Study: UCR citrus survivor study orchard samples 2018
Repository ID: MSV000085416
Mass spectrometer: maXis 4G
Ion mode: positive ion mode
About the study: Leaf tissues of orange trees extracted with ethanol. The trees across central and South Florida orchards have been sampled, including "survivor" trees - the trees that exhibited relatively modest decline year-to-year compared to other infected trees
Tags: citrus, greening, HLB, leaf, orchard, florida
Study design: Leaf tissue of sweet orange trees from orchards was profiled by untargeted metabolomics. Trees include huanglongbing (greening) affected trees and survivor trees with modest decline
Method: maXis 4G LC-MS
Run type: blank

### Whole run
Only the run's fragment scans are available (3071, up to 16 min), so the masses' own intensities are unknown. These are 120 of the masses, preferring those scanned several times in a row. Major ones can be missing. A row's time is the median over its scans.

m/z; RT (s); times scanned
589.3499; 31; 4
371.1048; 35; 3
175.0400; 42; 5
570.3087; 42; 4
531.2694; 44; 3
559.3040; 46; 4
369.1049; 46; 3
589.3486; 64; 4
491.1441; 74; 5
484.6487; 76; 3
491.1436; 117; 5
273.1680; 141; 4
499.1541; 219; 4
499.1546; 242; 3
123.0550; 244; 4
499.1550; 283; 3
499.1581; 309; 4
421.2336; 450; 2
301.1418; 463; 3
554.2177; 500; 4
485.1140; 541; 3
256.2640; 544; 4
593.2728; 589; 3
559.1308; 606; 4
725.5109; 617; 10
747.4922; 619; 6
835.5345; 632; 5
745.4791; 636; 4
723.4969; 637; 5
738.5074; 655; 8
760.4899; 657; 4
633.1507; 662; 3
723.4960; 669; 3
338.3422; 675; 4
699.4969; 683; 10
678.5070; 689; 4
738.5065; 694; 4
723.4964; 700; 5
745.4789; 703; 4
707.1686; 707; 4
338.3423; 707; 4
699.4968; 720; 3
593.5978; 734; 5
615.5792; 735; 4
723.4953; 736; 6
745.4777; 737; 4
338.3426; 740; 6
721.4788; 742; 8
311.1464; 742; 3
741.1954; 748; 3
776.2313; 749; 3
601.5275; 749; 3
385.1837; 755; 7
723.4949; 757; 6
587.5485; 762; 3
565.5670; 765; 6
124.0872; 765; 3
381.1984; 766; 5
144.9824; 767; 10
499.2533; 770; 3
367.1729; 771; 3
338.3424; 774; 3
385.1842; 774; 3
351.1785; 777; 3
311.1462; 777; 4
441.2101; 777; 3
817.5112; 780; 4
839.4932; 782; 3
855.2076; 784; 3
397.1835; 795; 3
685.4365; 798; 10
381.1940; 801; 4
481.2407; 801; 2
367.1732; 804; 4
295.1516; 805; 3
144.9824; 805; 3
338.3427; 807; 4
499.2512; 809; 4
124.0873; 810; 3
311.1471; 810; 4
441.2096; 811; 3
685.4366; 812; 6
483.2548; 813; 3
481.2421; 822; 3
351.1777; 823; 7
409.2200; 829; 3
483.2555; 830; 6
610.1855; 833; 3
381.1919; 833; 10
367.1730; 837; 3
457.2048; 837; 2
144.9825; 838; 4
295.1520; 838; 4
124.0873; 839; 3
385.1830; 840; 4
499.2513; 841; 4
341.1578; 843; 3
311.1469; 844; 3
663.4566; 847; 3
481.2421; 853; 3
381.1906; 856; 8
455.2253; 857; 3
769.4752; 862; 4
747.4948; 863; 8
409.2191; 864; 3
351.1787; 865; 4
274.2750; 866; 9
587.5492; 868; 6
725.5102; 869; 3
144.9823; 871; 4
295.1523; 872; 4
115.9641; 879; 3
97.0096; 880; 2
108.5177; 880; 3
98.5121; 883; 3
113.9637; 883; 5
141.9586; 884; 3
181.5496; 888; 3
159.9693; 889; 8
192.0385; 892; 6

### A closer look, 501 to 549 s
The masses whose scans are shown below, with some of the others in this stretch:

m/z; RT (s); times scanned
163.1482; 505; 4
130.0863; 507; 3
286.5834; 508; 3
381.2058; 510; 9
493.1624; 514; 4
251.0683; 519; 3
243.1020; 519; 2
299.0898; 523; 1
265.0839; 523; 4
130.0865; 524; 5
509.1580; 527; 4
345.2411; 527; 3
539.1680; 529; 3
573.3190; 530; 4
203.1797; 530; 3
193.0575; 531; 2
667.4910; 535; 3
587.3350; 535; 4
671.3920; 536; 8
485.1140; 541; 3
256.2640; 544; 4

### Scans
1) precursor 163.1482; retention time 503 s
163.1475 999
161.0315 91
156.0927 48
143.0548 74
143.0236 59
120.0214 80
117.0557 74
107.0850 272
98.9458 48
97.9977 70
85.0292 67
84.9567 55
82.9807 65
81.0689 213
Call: Ion formula probably C12H19+.

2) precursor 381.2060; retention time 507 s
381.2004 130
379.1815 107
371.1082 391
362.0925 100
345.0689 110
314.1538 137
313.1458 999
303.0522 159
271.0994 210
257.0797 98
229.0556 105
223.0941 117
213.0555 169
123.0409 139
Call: Ion formula probably C24H29O4+. A better scan would help confirm this.

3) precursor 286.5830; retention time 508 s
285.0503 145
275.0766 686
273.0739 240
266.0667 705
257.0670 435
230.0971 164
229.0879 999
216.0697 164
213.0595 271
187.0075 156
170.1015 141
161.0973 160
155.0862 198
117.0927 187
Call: Unknown.

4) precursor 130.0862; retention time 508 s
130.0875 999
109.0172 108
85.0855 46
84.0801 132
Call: C6H12NO2+; most likely C6H11NO2 as [M+H]+. No structure assigned.

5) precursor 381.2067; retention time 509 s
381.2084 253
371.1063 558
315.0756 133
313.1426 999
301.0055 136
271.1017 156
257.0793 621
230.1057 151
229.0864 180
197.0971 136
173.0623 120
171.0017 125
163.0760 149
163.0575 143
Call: Ion formula probably C24H29O4+.

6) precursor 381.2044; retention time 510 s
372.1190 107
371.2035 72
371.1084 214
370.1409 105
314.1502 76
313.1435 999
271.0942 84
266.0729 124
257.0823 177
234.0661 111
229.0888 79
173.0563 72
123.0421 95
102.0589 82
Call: Ion formula probably C22H30NaO4+.

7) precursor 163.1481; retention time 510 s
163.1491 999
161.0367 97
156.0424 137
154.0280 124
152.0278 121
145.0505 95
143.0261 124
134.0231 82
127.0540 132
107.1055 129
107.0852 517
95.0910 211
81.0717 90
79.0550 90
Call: Ion formula probably C12H19+.

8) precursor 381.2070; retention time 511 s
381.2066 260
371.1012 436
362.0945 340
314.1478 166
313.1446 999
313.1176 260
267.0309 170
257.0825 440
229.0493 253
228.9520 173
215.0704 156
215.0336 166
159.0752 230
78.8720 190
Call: Ion formula probably C24H29O4+. A better scan would help confirm this. Much of the strong signal is not assigned to this ion.

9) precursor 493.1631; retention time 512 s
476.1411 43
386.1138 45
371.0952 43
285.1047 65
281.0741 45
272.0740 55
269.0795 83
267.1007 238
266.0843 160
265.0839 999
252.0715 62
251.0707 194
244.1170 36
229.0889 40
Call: C29H26NaO6+; most likely C29H26O6 as [M+Na]+. No structure assigned. Confidence 0.76.
Peak formulas, by exact mass:
251.0707: C16H11O3+
265.0839: C15H14NaO3+
269.0795: C14H14NaO4+

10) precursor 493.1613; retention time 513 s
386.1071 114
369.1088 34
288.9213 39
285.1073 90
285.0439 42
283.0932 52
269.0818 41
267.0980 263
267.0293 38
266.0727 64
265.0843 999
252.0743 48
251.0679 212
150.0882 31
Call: C29H26NaO6+; most likely C29H26O6 as [M+Na]+. No structure assigned. A better scan would help confirm this. Confidence 0.77.
Peak formulas, by exact mass:
251.0679: C14H12NaO3+
265.0843: C15H14NaO3+
269.0818: C16H13O4+
283.0932: C15H16NaO4+

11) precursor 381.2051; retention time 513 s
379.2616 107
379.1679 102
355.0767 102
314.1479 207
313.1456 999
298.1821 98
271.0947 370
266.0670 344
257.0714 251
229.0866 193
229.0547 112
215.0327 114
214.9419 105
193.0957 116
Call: Ion formula probably C24H29O4+. A better scan would help confirm this.

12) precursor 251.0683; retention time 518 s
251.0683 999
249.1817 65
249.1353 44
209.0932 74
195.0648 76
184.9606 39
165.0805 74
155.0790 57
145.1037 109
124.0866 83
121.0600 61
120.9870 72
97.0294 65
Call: Ion formula probably C14H12NaO3+. A better scan would help confirm this.

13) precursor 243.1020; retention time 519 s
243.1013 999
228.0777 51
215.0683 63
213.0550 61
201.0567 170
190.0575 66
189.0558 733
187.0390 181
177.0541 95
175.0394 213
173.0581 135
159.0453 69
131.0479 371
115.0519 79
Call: Composition C15H15O3+; not identified further. A better scan would help confirm this. Confidence 0.98.
Peak formulas, by exact mass:
175.0394: C10H7O3+
177.0541: C10H9O3+
187.0390: C11H7O3+
189.0558: C11H9O3+
213.0550: C13H9O3+
243.1013: precursor

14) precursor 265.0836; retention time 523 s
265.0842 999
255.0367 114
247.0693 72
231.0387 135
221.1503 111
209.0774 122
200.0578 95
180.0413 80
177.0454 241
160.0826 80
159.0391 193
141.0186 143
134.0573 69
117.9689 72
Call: Composition C15H14NaO3+; not identified further. This ion alone may not settle the call. Much of the strong signal is not assigned to this ion.

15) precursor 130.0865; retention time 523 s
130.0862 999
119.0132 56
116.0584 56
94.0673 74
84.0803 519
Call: C6H12NO2+; most likely C6H11NO2 as [M+H]+. No structure assigned. Confidence 0.90. Class: Carboxylic acids and derivatives.
Chance of each structure for C6H11NO2 [M+H]+:
cycloleucine, NC1(C(=O)O)CCCC1 (0.09)
Pipecolic acid, O=C(O)C1CCCCN1 (0.03)
not listed (0.88)
Peak formulas, by exact mass:
84.0803: C5H10N+
130.0862: precursor

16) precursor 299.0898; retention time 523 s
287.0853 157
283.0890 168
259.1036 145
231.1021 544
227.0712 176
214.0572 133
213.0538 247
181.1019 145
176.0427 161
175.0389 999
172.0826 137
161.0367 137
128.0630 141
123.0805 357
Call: Ion formula probably C15H16NaO5+. A better scan would help confirm this. Confidence 0.72.
Peak formulas, by exact mass:
123.0805: C8H11O+
128.0630: C10H8+•
175.0389: C10H7O3+
181.1019: C14H13+
213.0538: C13H9O3+
227.0712: C14H11O3+
231.1021: C14H15O3+

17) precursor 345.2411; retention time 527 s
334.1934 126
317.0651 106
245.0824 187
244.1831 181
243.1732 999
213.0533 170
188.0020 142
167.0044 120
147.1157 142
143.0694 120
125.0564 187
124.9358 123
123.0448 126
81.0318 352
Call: Ion formula probably C20H34NaO3+. A better scan would help confirm this.

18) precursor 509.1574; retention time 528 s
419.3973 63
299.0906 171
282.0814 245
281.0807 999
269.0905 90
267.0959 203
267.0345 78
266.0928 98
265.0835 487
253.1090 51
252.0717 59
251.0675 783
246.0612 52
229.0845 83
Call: Likely metal adduct ion. Confidence 0.57.

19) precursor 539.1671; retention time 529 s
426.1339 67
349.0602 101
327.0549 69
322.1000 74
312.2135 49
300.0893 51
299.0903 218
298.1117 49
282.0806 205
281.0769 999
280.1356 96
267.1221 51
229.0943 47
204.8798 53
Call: Composition C30H28NaO8+; not identified further.

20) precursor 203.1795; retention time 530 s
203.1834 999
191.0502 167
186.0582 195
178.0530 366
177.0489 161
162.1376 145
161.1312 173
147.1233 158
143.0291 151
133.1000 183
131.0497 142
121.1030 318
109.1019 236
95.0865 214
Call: Low-mass fragments fit 109.1019 C8H13+, 95.0865 C7H11+.

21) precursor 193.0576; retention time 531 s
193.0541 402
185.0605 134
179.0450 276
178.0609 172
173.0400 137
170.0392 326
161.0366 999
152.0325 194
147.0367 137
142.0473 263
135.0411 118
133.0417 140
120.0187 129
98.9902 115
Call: No annotation.

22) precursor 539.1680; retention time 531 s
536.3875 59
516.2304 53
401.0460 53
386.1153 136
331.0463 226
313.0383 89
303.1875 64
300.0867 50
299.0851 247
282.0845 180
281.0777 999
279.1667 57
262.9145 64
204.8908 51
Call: Ion formula probably C30H28NaO8+. Confidence 0.88.
Peak formulas, by exact mass:
281.0777: C15H14NaO4+
331.0463: C16H11O8+
386.1153: C24H18O5+•

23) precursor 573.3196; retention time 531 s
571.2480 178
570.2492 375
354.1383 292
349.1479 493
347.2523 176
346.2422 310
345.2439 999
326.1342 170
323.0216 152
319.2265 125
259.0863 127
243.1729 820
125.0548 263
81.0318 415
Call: No annotation.

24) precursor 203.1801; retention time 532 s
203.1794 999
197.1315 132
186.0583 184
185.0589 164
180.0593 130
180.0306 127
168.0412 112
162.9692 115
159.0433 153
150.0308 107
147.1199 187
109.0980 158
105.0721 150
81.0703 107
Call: Composition C15H23+; not identified further. A better scan would help confirm this. Much of the strong signal is not assigned to this ion.

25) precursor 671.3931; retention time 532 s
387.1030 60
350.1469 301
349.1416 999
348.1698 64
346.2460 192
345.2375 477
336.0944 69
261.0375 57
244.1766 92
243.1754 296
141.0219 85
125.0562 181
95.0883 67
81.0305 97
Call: C38H51N6O5+; most likely C38H50N6O5 as [M+H]+. No structure assigned. A better scan would help confirm this. Confidence 0.73.
Peak formulas, by exact mass:
243.1754: C17H23O+
261.0375: C9H5N6O4+
346.2460: C15H32N5O4+
349.1416: C18H17N6O2+

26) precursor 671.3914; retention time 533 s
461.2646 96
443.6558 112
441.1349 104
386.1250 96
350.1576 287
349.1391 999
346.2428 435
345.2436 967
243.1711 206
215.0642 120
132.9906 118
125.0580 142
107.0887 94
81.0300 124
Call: Ion formula probably C38H51N6O5+. Confidence 0.65.
Peak formulas, by exact mass:
215.0642: C6H9N5O4+•
243.1711: C12H23N2O3+
345.2436: C22H33O3+
349.1391: C15H19N5O5+•
350.1576: C16H22N4O5+•
386.1250: C21H16N5O3+
441.1349: C25H19N3O5+•
461.2646: C26H33N6O2+

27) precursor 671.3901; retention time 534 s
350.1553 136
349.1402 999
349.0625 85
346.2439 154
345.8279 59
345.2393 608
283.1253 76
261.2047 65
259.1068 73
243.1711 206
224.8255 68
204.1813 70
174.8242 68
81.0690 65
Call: C38H51N6O5+; most likely C38H50N6O5 as [M+H]+. No structure assigned. A better scan would help confirm this. Confidence 0.73.
Peak formulas, by exact mass:
204.1813: C8H22N5O+
243.1711: C12H23N2O3+
261.2047: C10H25N6O2+
349.1402: C18H17N6O2+
350.1553: C25H20NO+

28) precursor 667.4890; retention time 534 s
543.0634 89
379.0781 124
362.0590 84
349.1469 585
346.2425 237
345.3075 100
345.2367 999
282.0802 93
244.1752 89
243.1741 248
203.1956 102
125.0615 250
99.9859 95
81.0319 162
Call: No confident match or formula.

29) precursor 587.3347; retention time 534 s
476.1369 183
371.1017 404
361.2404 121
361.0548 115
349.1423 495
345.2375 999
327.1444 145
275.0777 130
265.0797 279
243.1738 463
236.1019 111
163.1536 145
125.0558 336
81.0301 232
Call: Unknown.

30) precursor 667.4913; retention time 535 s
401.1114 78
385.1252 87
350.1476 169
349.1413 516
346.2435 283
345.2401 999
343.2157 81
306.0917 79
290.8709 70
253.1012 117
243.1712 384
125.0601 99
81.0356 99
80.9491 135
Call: Ion formula probably C40H68NaO6+. Confidence 0.54.
Peak formulas, by exact mass:
125.0601: C7H9O2+
243.1712: C15H24NaO+
345.2401: C20H34NaO3+

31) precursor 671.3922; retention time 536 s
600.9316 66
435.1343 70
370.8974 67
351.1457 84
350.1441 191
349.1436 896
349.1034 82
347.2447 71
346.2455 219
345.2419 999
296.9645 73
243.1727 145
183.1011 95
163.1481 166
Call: Tentatively COc1ccc(C23CCC(CN(C(=O)C4CCC(OC(=O)N5CC(O)C5)CC4)c4nccc(-c5cnn(C(C)C)c5)n4)(CC2)CC3)cc1C or a related isomer (C38H50N6O5, [M+H]+). Confidence 0.51.
Peak formulas, by exact mass:
163.1481: C12H19+
183.1011: C10H15O3+
243.1727: C15H21N3+•

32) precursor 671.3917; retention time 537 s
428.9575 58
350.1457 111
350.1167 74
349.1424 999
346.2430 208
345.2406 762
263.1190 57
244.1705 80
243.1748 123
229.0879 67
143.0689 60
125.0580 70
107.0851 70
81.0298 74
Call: C38H51N6O5+; most likely C38H50N6O5 as [M+H]+. No structure assigned. A better scan would help confirm this. Confidence 0.73.
Peak formulas, by exact mass:
107.0851: C8H11+
243.1748: C17H23O+
244.1705: C16H22NO+
263.1190: C17H15N2O+

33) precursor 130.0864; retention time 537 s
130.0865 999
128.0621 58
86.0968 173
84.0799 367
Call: C6H12NO2+; most likely C6H11NO2 as [M+H]+. No structure assigned.

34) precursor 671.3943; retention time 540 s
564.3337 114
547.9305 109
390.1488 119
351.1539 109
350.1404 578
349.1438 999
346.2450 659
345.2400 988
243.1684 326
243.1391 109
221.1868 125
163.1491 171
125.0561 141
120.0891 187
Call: Tentatively COc1ccc(C23CCC(CN(C(=O)C4CCC(OC(=O)N5CC(O)C5)CC4)c4nccc(-c5cnn(C(C)C)c5)n4)(CC2)CC3)cc1C or a related isomer (C38H50N6O5, [M+H]+). A better scan would help confirm this. Confidence 0.51.
Peak formulas, by exact mass:
125.0561: C2H9N2O4+
163.1491: C12H19+
221.1868: C10H25N2O3+
243.1391: C16H19O2+
346.2450: C15H32N5O4+
351.1539: C15H21N5O5+•
390.1488: C24H22O5+•
564.3337: C35H42N5O2+

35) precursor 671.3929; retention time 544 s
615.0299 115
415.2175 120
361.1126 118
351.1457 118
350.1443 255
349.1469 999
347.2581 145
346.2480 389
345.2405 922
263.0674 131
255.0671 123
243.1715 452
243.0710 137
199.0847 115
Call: Ion formula probably C38H51N6O5+. Confidence 0.52.
Peak formulas, by exact mass:
243.1715: C12H23N2O3+
347.2581: C22H35O3+

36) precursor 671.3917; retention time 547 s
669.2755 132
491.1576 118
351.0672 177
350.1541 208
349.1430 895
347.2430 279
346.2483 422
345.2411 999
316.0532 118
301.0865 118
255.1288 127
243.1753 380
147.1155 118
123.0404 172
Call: C38H51N6O5+; most likely C38H50N6O5 as [M+H]+. No structure assigned. Confidence 0.90.
Chance of each structure for C38H50N6O5 [M+H]+:
COc1ccc(C23CCC(CN(C(=O)C4CCCCC4)c4nccc(-c5cnn(C(C)COC(=O)N6CC(O)C6)c5)n4)(CC2)CC3)cc1C (0.04)
COc1ccc(C23CCC(CN(C(=O)N4CCC(OC(=O)N5CC(O)C5)CC4)c4cc(-c5cnn(C(C)C)c5)ccn4)(CC2)CC3)cc1C (0.04)
COc1ccc(C23CCC(CN(C(=O)C4CCC(OC(=O)N5CC(O)C5)CC4)c4cnnc(-c5cnn(C(C)C)c5)c4)(CC2)CC3)cc1C (0.03)
not listed (0.89)
Peak formulas, by exact mass:
123.0404: C2H7N2O4+
243.1753: C17H23O+
301.0865: C20H13O3+
346.2483: C20H32N3O2+
350.1541: C25H20NO+

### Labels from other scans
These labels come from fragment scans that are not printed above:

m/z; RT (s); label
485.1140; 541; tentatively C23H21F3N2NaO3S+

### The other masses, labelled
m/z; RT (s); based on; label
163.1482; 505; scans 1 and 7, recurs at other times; tentatively C12H19+ (perhaps background, or a peak's tail)
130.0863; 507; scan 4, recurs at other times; probably C6H11NO2 [M+H]+ (perhaps background, or a peak's tail)
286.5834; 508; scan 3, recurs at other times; not assigned (perhaps background, or a peak's tail)
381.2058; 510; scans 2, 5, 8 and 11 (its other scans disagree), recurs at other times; tentatively C24H29O4+ (perhaps background, or a peak's tail)
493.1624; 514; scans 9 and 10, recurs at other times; probably C29H26O6 [M+Na]+ (perhaps background, or a peak's tail)
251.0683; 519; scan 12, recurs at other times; tentatively C14H12NaO3+ (perhaps background, or a peak's tail)
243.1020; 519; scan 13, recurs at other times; probably C15H15O3+ (perhaps background, or a peak's tail)
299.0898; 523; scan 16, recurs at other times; tentatively C15H16NaO5+ (perhaps background, or a peak's tail)
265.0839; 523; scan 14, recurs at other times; probably C15H14NaO3+ (the spectrum may be mixed) (perhaps background, or a peak's tail)
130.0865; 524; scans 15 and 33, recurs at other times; probably C6H11NO2 [M+H]+ (perhaps background, or a peak's tail)
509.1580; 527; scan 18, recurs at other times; probably a metal adduct ion (perhaps background, or a peak's tail)
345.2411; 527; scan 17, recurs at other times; tentatively C20H34NaO3+ (perhaps background, or a peak's tail)
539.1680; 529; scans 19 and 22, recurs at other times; probably C30H28NaO8+ (perhaps background, or a peak's tail)
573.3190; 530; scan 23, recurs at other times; not assigned (perhaps background, or a peak's tail)
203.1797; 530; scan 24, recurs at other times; probably C15H23+ (the spectrum may be mixed) (perhaps background, or a peak's tail)
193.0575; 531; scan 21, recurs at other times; not assigned (perhaps background, or a peak's tail)
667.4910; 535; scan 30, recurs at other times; tentatively C40H68NaO6+ (perhaps background, or a peak's tail)
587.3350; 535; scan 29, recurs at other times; not assigned (perhaps background, or a peak's tail)
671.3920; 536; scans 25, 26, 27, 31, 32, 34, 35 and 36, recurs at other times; tentatively COc1ccc(C23CCC(CN(C(=O)C4CCC(OC(=O)N5CC(O)C5)CC4)c4nccc(-c5cnn(C(C)C)c5)n4)(CC2)CC3)cc1C or an isomer, C38H50N6O5 [M+H]+ (perhaps background, or a peak's tail)
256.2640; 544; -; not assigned